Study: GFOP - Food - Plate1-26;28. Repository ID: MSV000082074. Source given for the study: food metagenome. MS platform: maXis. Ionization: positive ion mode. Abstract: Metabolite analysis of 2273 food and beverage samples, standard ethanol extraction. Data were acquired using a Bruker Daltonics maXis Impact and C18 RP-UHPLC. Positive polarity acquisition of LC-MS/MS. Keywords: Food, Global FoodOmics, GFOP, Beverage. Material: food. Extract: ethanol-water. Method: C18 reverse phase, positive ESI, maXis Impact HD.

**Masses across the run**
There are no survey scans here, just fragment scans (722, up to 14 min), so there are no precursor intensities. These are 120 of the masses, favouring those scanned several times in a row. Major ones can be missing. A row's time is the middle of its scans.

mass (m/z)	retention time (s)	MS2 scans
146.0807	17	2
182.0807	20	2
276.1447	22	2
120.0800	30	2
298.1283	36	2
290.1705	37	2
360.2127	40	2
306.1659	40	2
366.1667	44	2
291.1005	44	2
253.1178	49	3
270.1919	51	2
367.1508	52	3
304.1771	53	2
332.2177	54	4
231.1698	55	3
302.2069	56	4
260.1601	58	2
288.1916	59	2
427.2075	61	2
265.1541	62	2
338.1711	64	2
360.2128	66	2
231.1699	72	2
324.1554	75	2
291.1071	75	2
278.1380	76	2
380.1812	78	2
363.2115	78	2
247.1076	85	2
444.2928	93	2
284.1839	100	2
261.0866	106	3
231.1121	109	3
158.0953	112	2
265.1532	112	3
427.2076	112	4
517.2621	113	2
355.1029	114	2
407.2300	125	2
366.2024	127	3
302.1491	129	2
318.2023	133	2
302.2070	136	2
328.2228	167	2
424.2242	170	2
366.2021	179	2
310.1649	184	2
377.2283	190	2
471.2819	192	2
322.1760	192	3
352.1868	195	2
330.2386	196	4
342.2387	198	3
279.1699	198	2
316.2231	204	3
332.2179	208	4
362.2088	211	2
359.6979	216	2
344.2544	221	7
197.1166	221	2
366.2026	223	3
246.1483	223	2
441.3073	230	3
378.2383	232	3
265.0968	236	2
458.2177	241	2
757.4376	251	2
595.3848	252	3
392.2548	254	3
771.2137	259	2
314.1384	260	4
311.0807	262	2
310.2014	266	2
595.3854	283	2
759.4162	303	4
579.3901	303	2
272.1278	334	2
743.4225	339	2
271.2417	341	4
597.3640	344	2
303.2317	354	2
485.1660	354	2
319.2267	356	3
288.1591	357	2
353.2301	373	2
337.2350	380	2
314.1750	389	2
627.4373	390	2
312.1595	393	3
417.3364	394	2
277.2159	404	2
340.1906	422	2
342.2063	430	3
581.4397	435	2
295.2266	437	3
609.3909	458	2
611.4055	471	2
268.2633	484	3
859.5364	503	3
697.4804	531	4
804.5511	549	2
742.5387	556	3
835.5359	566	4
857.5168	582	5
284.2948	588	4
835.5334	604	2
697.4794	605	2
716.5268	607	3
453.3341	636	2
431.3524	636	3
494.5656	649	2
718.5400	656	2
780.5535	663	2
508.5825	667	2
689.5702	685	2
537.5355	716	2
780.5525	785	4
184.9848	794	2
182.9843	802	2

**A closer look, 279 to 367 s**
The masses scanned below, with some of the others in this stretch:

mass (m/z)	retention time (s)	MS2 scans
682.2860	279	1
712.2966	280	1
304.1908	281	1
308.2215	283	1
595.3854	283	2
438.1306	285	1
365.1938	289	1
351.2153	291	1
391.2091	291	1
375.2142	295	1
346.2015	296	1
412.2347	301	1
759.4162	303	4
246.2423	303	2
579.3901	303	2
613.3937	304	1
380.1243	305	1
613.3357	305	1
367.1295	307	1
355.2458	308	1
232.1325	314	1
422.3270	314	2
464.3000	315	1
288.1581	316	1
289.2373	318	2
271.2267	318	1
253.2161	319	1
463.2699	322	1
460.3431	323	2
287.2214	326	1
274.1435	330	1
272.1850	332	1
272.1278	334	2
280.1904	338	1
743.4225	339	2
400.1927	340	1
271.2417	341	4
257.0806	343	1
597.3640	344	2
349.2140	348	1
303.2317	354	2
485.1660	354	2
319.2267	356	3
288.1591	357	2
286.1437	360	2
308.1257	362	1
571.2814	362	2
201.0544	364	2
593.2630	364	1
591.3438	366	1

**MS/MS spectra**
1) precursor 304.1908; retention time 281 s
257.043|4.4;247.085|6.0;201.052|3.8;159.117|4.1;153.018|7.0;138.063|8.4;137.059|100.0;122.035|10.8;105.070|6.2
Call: Ion formula probably C18H26NO3+. Estimated probability 0.86.
Annotated peaks:
  105.070 = C8H9+
  122.035 = C7H6O2+•
  137.059 = C8H9O2+

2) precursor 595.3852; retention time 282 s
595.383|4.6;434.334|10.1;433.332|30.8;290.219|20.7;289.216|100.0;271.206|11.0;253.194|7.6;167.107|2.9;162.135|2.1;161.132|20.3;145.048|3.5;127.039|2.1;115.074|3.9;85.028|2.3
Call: C33H55O9+; most likely C33H54O9 as [M+H]+. No structure assigned. Estimated probability 0.94.
Annotated peaks:
  161.132 = C12H17+
  253.194 = C19H25+
  271.206 = C19H27O+
  289.216 = C19H29O2+
  595.383 = C33H55O9+ precursor

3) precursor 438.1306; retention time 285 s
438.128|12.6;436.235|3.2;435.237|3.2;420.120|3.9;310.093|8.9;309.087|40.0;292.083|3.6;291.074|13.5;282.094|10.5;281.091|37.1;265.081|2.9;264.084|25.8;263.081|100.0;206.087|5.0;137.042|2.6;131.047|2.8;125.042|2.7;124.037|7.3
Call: C22H20N3O7+; most likely C22H19N3O7 as [M+H]+. No structure assigned. Estimated probability 0.93. Class: Carboxylic acids and derivatives.
Annotated peaks:
  263.081 = C16H11N2O2+
  281.091 = C16H13N2O3+
  291.074 = C17H11N2O3+
  309.087 = C17H13N2O4+
  438.128 = C22H20N3O7+ precursor
Structure candidates for C22H19N3O7 [M+H]+, most likely first:
  O=C(O)CCC(NC(=O)c1cc2c([nH]c3ccccc32)c(-c2ccc(CO)o2)n1)C(=O)O (in silico) 21%
  other 79%

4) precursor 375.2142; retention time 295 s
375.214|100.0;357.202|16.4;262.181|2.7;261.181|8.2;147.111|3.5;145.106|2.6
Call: C20H32NaO5+; most likely C20H32O5 as [M+Na]+. No structure assigned. Estimated probability 0.77.
Annotated peaks:
  261.181 = C15H26NaO2+
  357.202 = C20H30NaO4+ loss of H2O
  375.214 = C20H32NaO5+ precursor
Structure candidates for C20H32O5 [M+Na]+, most likely first:
  Prostaglandin E2, CCCCCC(O)C=CC1C(O)CC(=O)C1CC=CCCCC(=O)O 34%
  PGI2, CCCCCC(O)C=CC1C(O)CC2OC(=CCCCC(=O)O)CC21 8%
  PGD2 (LMFA03010004), CCCCCC(O)C=CC1C(=O)CC(O)C1CC=CCCCC(=O)O 5%
  other 53%

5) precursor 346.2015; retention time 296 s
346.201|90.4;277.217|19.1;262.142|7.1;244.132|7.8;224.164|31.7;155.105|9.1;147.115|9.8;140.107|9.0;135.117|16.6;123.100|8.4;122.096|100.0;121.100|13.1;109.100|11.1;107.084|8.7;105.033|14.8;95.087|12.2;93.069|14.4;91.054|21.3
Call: Ion formula C20H28NO4+; adduct and structure open. Estimated probability 1.00. Class: Benzene and substituted derivatives.
Annotated peaks:
  91.054 = C7H7+
  93.069 = C7H9+
  105.033 = C7H5O+
  107.084 = C8H11+
  109.100 = C8H13+
  121.100 = C9H13+
  122.096 = C8H12N+
  140.107 = C8H14NO+
  147.115 = C11H15+
  155.105 = C9H15O2+
  224.164 = C13H22NO2+
  244.132 = C15H18NO2+
  262.142 = C15H20NO3+ loss of C5H8O
  346.201 = C20H28NO4+ precursor

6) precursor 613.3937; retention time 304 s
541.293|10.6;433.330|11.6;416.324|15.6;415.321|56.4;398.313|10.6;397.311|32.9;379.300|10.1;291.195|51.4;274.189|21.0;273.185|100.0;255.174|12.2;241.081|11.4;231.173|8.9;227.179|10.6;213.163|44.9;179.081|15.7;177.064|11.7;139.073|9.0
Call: Ion formula C33H57O10+; adduct and structure open. Estimated probability 0.93.
Annotated peaks:
  213.163 = C16H21+
  227.179 = C17H23+
  231.173 = C16H23O+
  255.174 = C18H23O+
  273.185 = C18H25O2+
  291.195 = C18H27O3+
  415.321 = C27H43O3+
  433.330 = C27H45O4+

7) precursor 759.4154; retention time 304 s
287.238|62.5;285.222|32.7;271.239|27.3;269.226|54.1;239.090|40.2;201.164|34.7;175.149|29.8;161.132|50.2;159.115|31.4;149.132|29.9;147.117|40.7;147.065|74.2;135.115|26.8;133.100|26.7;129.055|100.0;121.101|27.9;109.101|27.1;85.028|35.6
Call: Ion formula C38H63O15+; adduct and structure open. Estimated probability 0.99. Class: Prenol lipids.
Annotated peaks:
  85.028 = C4H5O2+
  109.101 = C8H13+
  121.101 = C9H13+
  129.055 = C6H9O3+
  133.100 = C10H13+
  135.115 = C10H15+
  147.065 = C6H11O4+
  147.117 = C11H15+
  149.132 = C11H17+
  159.115 = C12H15+
  161.132 = C12H17+
  239.090 = C12H15O5+
  269.226 = C20H29+

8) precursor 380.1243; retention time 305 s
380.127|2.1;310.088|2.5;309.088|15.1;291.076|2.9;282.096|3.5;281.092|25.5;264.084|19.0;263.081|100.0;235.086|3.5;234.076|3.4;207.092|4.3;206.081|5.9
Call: C20H18N3O5+; most likely C20H17N3O5 as [M+H]+. No structure assigned. Estimated probability 0.96.
Annotated peaks:
  263.081 = C16H11N2O2+
  281.092 = C16H13N2O3+ loss of C4H5NO2
  309.088 = C20H11N3O+•
Structure candidates for C20H17N3O5 [M+H]+, most likely first:
  CC(NC(=O)c1cc2c([nH]c3ccccc32)c(-c2ccc(CO)o2)n1)C(=O)O (in silico) 20%
  other 80%

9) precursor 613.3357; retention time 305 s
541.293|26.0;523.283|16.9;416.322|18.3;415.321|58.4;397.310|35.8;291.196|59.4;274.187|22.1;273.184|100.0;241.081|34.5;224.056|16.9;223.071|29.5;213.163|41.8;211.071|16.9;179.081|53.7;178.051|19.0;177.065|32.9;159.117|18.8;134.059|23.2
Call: No confident match or formula.

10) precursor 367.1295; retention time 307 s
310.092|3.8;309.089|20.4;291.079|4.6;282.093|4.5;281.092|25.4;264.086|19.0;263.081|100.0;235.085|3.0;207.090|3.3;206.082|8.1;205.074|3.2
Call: C20H19N2O5+; most likely C20H18N2O5 as [M+H]+. No structure assigned. Estimated probability 0.80.
Annotated peaks:
  263.081 = C16H11N2O2+

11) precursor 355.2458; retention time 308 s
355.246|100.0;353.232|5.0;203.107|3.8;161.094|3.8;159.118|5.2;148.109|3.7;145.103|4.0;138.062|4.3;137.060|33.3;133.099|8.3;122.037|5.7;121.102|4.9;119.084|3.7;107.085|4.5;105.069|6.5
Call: By mass alone: 137.060 C8H9O2+, 119.084 C9H11+, 107.085 C8H11+, 105.069 C8H9+. Ranked ion formulas (unconfirmed): C20H35O5+ 0.16.

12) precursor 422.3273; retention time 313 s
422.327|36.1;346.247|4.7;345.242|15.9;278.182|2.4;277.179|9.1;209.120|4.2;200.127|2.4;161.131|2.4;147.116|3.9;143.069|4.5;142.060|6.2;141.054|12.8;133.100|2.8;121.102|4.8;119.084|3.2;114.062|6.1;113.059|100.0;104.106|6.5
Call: Ion formula C25H44NO4+; adduct and structure open. Estimated probability 0.99. Class: Prenol lipids.
Annotated peaks:
  104.106 = C5H14NO+
  113.059 = C6H9O2+
  141.054 = C7H9O3+
  143.069 = C7H11O3+
  277.179 = C17H25O3+
  345.242 = C22H33O3+
  422.327 = C25H44NO4+ precursor

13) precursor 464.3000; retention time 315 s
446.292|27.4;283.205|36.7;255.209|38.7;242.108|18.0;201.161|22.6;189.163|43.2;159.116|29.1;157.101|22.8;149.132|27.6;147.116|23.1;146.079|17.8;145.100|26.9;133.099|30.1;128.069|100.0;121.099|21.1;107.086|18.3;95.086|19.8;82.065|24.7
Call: Ion formula C26H42NO6+; adduct and structure open. Estimated probability 0.96.
Annotated peaks:
  145.100 = C11H13+
  147.116 = C11H15+
  149.132 = C11H17+
  157.101 = C12H13+
  159.116 = C12H15+
  189.163 = C14H21+
  242.108 = C19H14+•
  255.209 = C19H27+
  283.205 = C20H27O+

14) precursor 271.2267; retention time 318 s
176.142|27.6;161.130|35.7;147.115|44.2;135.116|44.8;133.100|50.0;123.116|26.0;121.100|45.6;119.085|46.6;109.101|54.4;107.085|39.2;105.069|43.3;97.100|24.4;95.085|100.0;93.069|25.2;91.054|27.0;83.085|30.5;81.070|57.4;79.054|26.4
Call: Level 3: related to the [M+H]+ ion of 11-deoxy Prostaglandin F1-beta, CCCCCC(O)C=CC1CCC(O)C1CCCCCCC(=O)O, with -C4H6O (-70.0419 Da). Likely C16H30O3, observed as [M+H]+. The scaffold is a hypothesis.
Annotated peaks:
  79.054 = C6H7+
  81.070 = C6H9+
  83.085 = C6H11+
  91.054 = C7H7+
  93.069 = C7H9+
  95.085 = C7H11+
  97.100 = C7H13+
  105.069 = C8H9+
  107.085 = C8H11+
  109.101 = C8H13+
  119.085 = C9H11+
  121.100 = C9H13+
  123.116 = C9H15+
  133.100 = C10H13+
  135.116 = C10H15+
  147.115 = C11H15+

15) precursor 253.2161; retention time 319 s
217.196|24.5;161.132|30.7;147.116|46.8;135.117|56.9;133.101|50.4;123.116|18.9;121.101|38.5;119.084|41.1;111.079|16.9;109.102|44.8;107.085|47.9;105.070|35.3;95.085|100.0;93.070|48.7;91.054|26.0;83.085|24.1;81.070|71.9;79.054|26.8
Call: Comes out with scan 14, and together they fit one molecule, C16H30O3, as [M+H]+ there and [M+H-H2O]+ here. The ion is then C16H29O2+.
Annotated peaks:
  79.054 = C6H7+
  81.070 = C6H9+
  83.085 = C6H11+
  91.054 = C7H7+
  93.070 = C7H9+
  95.085 = C7H11+
  105.070 = C8H9+
  107.085 = C8H11+
  111.079 = C7H11O+
  119.084 = C9H11+
  121.101 = C9H13+
  123.116 = C9H15+
  133.101 = C10H13+
  135.117 = C10H15+

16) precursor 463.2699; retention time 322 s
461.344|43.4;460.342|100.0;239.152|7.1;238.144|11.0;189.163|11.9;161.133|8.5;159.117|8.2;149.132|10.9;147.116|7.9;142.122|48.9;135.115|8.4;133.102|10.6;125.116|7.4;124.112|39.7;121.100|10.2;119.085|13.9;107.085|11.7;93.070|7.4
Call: By mass alone: 159.117 C12H15+, 149.132 C11H17+, 147.116 C11H15+, 142.122 C8H16NO+, 124.112 C8H14N+, 121.100 C9H13+, 119.085 C9H11+, 107.085 C8H11+, 93.070 C7H9+.

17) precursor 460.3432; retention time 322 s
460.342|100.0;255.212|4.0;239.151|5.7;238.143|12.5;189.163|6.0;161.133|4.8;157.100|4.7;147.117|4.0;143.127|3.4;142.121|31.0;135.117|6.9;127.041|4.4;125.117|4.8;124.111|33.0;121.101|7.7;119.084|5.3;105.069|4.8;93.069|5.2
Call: Ion formula probably C28H46NO4+. Estimated probability 0.53.
Annotated peaks:
  93.069 = C7H9+
  105.069 = C8H9+
  119.084 = C9H11+
  121.101 = C9H13+
  124.111 = C8H14N+
  127.041 = C9H5N+•
  142.121 = C8H16NO+
  157.100 = C12H13+
  189.163 = C14H21+
  238.143 = C13H20NO3+
  239.151 = C13H21NO3+•
  460.342 = C28H46NO4+ precursor

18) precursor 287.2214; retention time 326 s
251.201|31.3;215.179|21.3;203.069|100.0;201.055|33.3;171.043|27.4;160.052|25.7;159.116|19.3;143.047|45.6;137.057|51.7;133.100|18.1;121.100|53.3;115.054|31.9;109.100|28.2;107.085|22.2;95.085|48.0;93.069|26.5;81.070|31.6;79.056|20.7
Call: Ion formula C16H31O4+; adduct and structure open.

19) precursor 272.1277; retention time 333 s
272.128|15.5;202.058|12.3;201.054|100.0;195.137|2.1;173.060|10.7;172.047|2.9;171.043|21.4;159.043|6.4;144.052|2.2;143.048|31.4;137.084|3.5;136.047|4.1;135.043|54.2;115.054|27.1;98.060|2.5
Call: Neutral formula C16H17NO3 ([M+H]+); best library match Piperyline, SMILES O=C(C=CC=Cc1ccc2c(c1)OCO2)N1CCCC1.
Annotated peaks:
  98.060 = C5H8NO+ from *C(=O)N1CCCC1
  115.054 = C9H7+
  135.043 = C8H7O2+
  143.048 = C10H7O+
  159.043 = C10H7O2+
  171.043 = C11H7O2+
  173.060 = C11H9O2+ from *C=CC=Cc1ccc2c(c1)OCO2
  201.054 = C12H9O3+ from *C(=O)C=CC=Cc1ccc2c(c1)OCO2
  272.128 = C16H18NO3+ precursor

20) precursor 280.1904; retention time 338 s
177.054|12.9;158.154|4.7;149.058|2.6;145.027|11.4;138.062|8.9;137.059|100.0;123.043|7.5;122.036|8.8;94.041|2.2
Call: Ion formula C16H26NO3+; adduct and structure open. Estimated probability 1.00. Class: Phenols.
Annotated peaks:
  123.043 = C7H7O2+
  137.059 = C8H9O2+
  145.027 = C9H5O2+
  158.154 = C9H20NO+

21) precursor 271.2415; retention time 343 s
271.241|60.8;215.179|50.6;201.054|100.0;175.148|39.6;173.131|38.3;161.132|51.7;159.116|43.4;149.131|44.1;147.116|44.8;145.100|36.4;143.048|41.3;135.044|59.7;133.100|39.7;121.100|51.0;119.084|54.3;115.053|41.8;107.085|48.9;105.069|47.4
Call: Ion formula probably C20H31+. This ion alone may not settle the call. Estimated probability 0.79.
Annotated peaks:
  105.069 = C8H9+
  107.085 = C8H11+
  115.053 = C9H7+
  119.084 = C9H11+
  121.100 = C9H13+
  133.100 = C10H13+
  145.100 = C11H13+
  147.116 = C11H15+
  149.131 = C11H17+
  159.116 = C12H15+
  161.132 = C12H17+
  173.131 = C13H17+ loss of C7H14
  175.148 = C13H19+ loss of C7H12
  215.179 = C16H23+ loss of C4H8
  271.241 = C20H31+ precursor

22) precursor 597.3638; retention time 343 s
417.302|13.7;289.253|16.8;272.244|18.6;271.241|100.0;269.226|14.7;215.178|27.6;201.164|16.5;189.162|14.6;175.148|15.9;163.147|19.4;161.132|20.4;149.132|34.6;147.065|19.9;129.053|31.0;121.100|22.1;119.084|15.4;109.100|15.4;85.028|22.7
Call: Ion formula C32H53O10+; adduct and structure open. Estimated probability 1.00. Class: Prenol lipids.
Annotated peaks:
  85.028 = C4H5O2+
  109.100 = C8H13+
  119.084 = C9H11+
  121.100 = C9H13+
  129.053 = C6H9O3+
  147.065 = C6H11O4+
  149.132 = C11H17+
  161.132 = C12H17+
  163.147 = C12H19+
  175.148 = C13H19+
  189.162 = C14H21+
  215.178 = C16H23+
  269.226 = C20H29+
  271.241 = C20H31+

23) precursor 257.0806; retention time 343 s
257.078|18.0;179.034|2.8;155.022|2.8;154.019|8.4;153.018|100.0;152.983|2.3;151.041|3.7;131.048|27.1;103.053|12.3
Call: Pinocembrin, C15H12O4, [M+H]+, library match (level 2). SMILES O=C1CC(c2ccccc2)Oc2cc(O)cc(O)c21.
Annotated peaks:
  103.053 = C8H7+
  131.048 = C9H7O+
  153.018 = C7H5O4+
  257.078 = C15H13O4+ precursor

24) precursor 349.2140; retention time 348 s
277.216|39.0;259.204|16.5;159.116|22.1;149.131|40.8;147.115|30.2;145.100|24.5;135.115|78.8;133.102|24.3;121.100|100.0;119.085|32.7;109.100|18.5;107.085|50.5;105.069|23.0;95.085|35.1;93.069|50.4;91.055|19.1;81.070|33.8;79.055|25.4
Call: By mass alone: 159.116 C12H15+, 149.131 C11H17+, 147.115 C11H15+, 145.100 C11H13+, 135.115 C10H15+, 121.100 C9H13+, 119.085 C9H11+, 109.100 C8H13+, 107.085 C8H11+, 105.069 C8H9+, 95.085 C7H11+, 93.069 C7H9+, 81.070 C6H9+.

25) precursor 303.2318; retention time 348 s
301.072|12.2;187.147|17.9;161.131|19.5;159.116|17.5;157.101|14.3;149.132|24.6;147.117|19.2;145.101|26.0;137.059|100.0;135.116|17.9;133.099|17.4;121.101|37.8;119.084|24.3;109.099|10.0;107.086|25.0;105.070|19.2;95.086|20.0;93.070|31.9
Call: Ion formula C20H31O2+; adduct and structure open. Estimated probability 1.00.
Annotated peaks:
  93.070 = C7H9+
  95.086 = C7H11+
  119.084 = C9H11+
  121.101 = C9H13+
  135.116 = C10H15+
  137.059 = C8H9O2+
  145.101 = C11H13+
  147.117 = C11H15+
  149.132 = C11H17+
  159.116 = C12H15+
  161.131 = C12H17+
  187.147 = C14H19+

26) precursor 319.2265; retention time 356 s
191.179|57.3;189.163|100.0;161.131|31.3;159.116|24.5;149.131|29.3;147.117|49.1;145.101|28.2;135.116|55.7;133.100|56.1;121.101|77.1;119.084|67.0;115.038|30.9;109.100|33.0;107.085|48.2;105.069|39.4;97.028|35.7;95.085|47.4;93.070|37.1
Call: Ion formula C20H31O3+; adduct and structure open. Estimated probability 1.00.
Annotated peaks:
  93.070 = C7H9+
  95.085 = C7H11+
  97.028 = C5H5O2+
  105.069 = C8H9+
  107.085 = C8H11+
  109.100 = C8H13+
  115.038 = C5H7O3+
  119.084 = C9H11+
  121.101 = C9H13+
  133.100 = C10H13+
  135.116 = C10H15+
  145.101 = C11H13+
  149.131 = C11H17+
  159.116 = C12H15+
  161.131 = C12H17+
  189.163 = C14H21+
  191.179 = C14H23+

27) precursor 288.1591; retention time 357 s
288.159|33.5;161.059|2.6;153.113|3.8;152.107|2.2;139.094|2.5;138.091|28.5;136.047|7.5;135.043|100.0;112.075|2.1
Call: C17H21NO3, seen as [M+H]+. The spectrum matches Piperanine, O=C(C=CCCc1ccc2c(c1)OCO2)N1CCCCC1 (MSI level 2). Class: Organoheterocyclic compounds / Benzodioxoles.
Annotated peaks:
  135.043 = C8H7O2+ methylenedioxybenzyl or methoxybenzoyl
  138.091 = C8H12NO+ from *C=CC(=O)N1CCCCC1
  161.059 = C10H9O2+
  288.159 = C17H22NO3+ precursor

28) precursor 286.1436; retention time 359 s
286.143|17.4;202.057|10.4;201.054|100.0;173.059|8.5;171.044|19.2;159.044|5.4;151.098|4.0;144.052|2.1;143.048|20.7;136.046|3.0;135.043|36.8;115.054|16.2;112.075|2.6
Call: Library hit: Piperine; C17H19NO3; [M+H]+; N1(C(=O)C=CC=Cc2ccc3c(c2)OCO3)CCCCC1.
Annotated peaks:
  112.075 = C6H10NO+ from *C(=O)N1CCCCC1
  115.054 = C9H7+
  135.043 = C8H7O2+
  143.048 = C10H7O+
  159.044 = C10H7O2+
  171.044 = C11H7O2+
  173.059 = C11H9O2+ from *C=CC=Cc1ccc2c(c1)OCO2
  201.054 = C12H9O3+ from *C(=O)C=CC=Cc1ccc2c(c1)OCO2
  286.143 = C17H20NO3+ precursor

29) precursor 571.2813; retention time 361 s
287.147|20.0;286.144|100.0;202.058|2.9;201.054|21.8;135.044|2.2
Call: Ion formula C34H39N2O6+; adduct and structure open. Estimated probability 1.00. Class: Benzodioxoles.
Annotated peaks:
  201.054 = C12H9O3+
  286.144 = C20H18N2+•

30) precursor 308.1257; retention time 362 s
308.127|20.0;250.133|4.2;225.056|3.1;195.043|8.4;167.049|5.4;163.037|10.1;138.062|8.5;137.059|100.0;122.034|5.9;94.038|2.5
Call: [M+Na]+ of C17H19NO3, probably Piperine, O=C(C=CC=Cc1ccc2c(c1)OCO2)N1CCCCC1. This ion alone may not settle the call. Estimated probability 0.87.
Annotated peaks:
  137.059 = C8H9O2+
  167.049 = C12H7O+
  195.043 = C13H7O2+
  308.127 = C17H19NNaO3+ precursor

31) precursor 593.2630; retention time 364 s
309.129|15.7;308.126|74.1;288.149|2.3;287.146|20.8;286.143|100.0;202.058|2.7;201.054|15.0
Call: Elutes with scan 30, and the two masses fit one molecule, C17H19NO3, as [M+Na]+ there and [2M+Na]+ here. That would make the ion C34H38N2NaO6+.
Annotated peaks:
  201.054 = C12H9O3+
  286.143 = C17H20NO3+

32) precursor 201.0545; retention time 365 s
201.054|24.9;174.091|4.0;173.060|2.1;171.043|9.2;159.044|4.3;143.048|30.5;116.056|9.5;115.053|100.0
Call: Ion formula C12H9O3+; adduct and structure open. Estimated probability 1.00. Class: Benzodioxoles.
Annotated peaks:
  115.053 = C9H7+ loss of C3H2O3
  143.048 = C10H7O+ loss of C2H2O2
  159.044 = C10H7O2+ loss of C2H2O
  171.043 = C11H7O2+ loss of CH2O
  201.054 = C12H9O3+ precursor

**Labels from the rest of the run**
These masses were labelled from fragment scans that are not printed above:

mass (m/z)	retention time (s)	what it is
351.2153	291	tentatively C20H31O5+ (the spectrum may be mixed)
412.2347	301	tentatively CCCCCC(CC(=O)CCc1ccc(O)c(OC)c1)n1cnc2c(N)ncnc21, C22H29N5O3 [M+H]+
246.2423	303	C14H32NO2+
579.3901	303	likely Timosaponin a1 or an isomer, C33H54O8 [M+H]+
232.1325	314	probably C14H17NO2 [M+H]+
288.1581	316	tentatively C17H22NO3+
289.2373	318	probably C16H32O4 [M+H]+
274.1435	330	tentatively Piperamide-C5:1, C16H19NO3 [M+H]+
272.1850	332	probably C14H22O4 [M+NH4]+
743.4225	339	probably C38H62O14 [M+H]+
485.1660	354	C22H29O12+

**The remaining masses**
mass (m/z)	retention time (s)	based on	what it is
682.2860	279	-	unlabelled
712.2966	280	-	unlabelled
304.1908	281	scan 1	tentatively C18H26NO3+
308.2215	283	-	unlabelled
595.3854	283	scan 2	probably C33H54O9 [M+H]+
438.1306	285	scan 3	probably C22H19N3O7 [M+H]+
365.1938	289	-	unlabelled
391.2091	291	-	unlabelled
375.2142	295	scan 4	probably C20H32O5 [M+Na]+
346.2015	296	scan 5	C20H28NO4+
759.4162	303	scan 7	C38H63O15+
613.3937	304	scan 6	C33H57O10+
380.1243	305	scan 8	probably C20H17N3O5 [M+H]+
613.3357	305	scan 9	unlabelled
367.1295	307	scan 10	probably C20H18N2O5 [M+H]+
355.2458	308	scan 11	unlabelled
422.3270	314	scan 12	C25H44NO4+
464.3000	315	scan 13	C26H42NO6+
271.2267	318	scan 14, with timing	probably [M+H-H2O]+ of the molecule that gives 289.2373 (C16H32O4)
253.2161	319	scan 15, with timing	probably [M+H-2H2O]+ of the molecule that gives 289.2373 (C16H32O4)
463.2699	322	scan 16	unlabelled
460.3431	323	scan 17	tentatively C28H46NO4+
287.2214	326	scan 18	probably C16H31O4+
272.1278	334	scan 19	putatively Piperyline, C16H17NO3 [M+H]+
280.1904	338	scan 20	C16H26NO3+
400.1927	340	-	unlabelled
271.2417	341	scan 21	tentatively C20H31+
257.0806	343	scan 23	putatively Pinocembrin, C15H12O4 [M+H]+
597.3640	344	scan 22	C32H53O10+
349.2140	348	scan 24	unlabelled
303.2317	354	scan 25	C20H31O2+
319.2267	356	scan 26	C20H31O3+
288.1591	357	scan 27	putatively Piperanine, C17H21NO3 [M+H]+
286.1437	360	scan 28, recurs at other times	putatively Piperine, C17H19NO3 [M+H]+ (perhaps background, or a peak's tail)
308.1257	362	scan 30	likely Piperine, C17H19NO3 [M+Na]+
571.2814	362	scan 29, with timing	probably [2M+H]+ of the molecule that gives 308.1257 (likely Piperine)
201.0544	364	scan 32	C12H9O3+
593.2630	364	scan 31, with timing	probably [2M+Na]+ of the molecule that gives 308.1257 (likely Piperine)
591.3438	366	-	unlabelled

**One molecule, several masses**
- At 318 s, 3 masses probably come from one molecule, C16H32O4: 289.2373 [M+H]+, 271.2267 [M+H-H2O]+ and 253.2161 [M+H-2H2O]+.
- At 362 s, 3 masses probably come from one molecule, likely Piperine (C17H19NO3): 308.1257 [M+Na]+, 571.2814 [2M+H]+ and 593.2630 [2M+Na]+.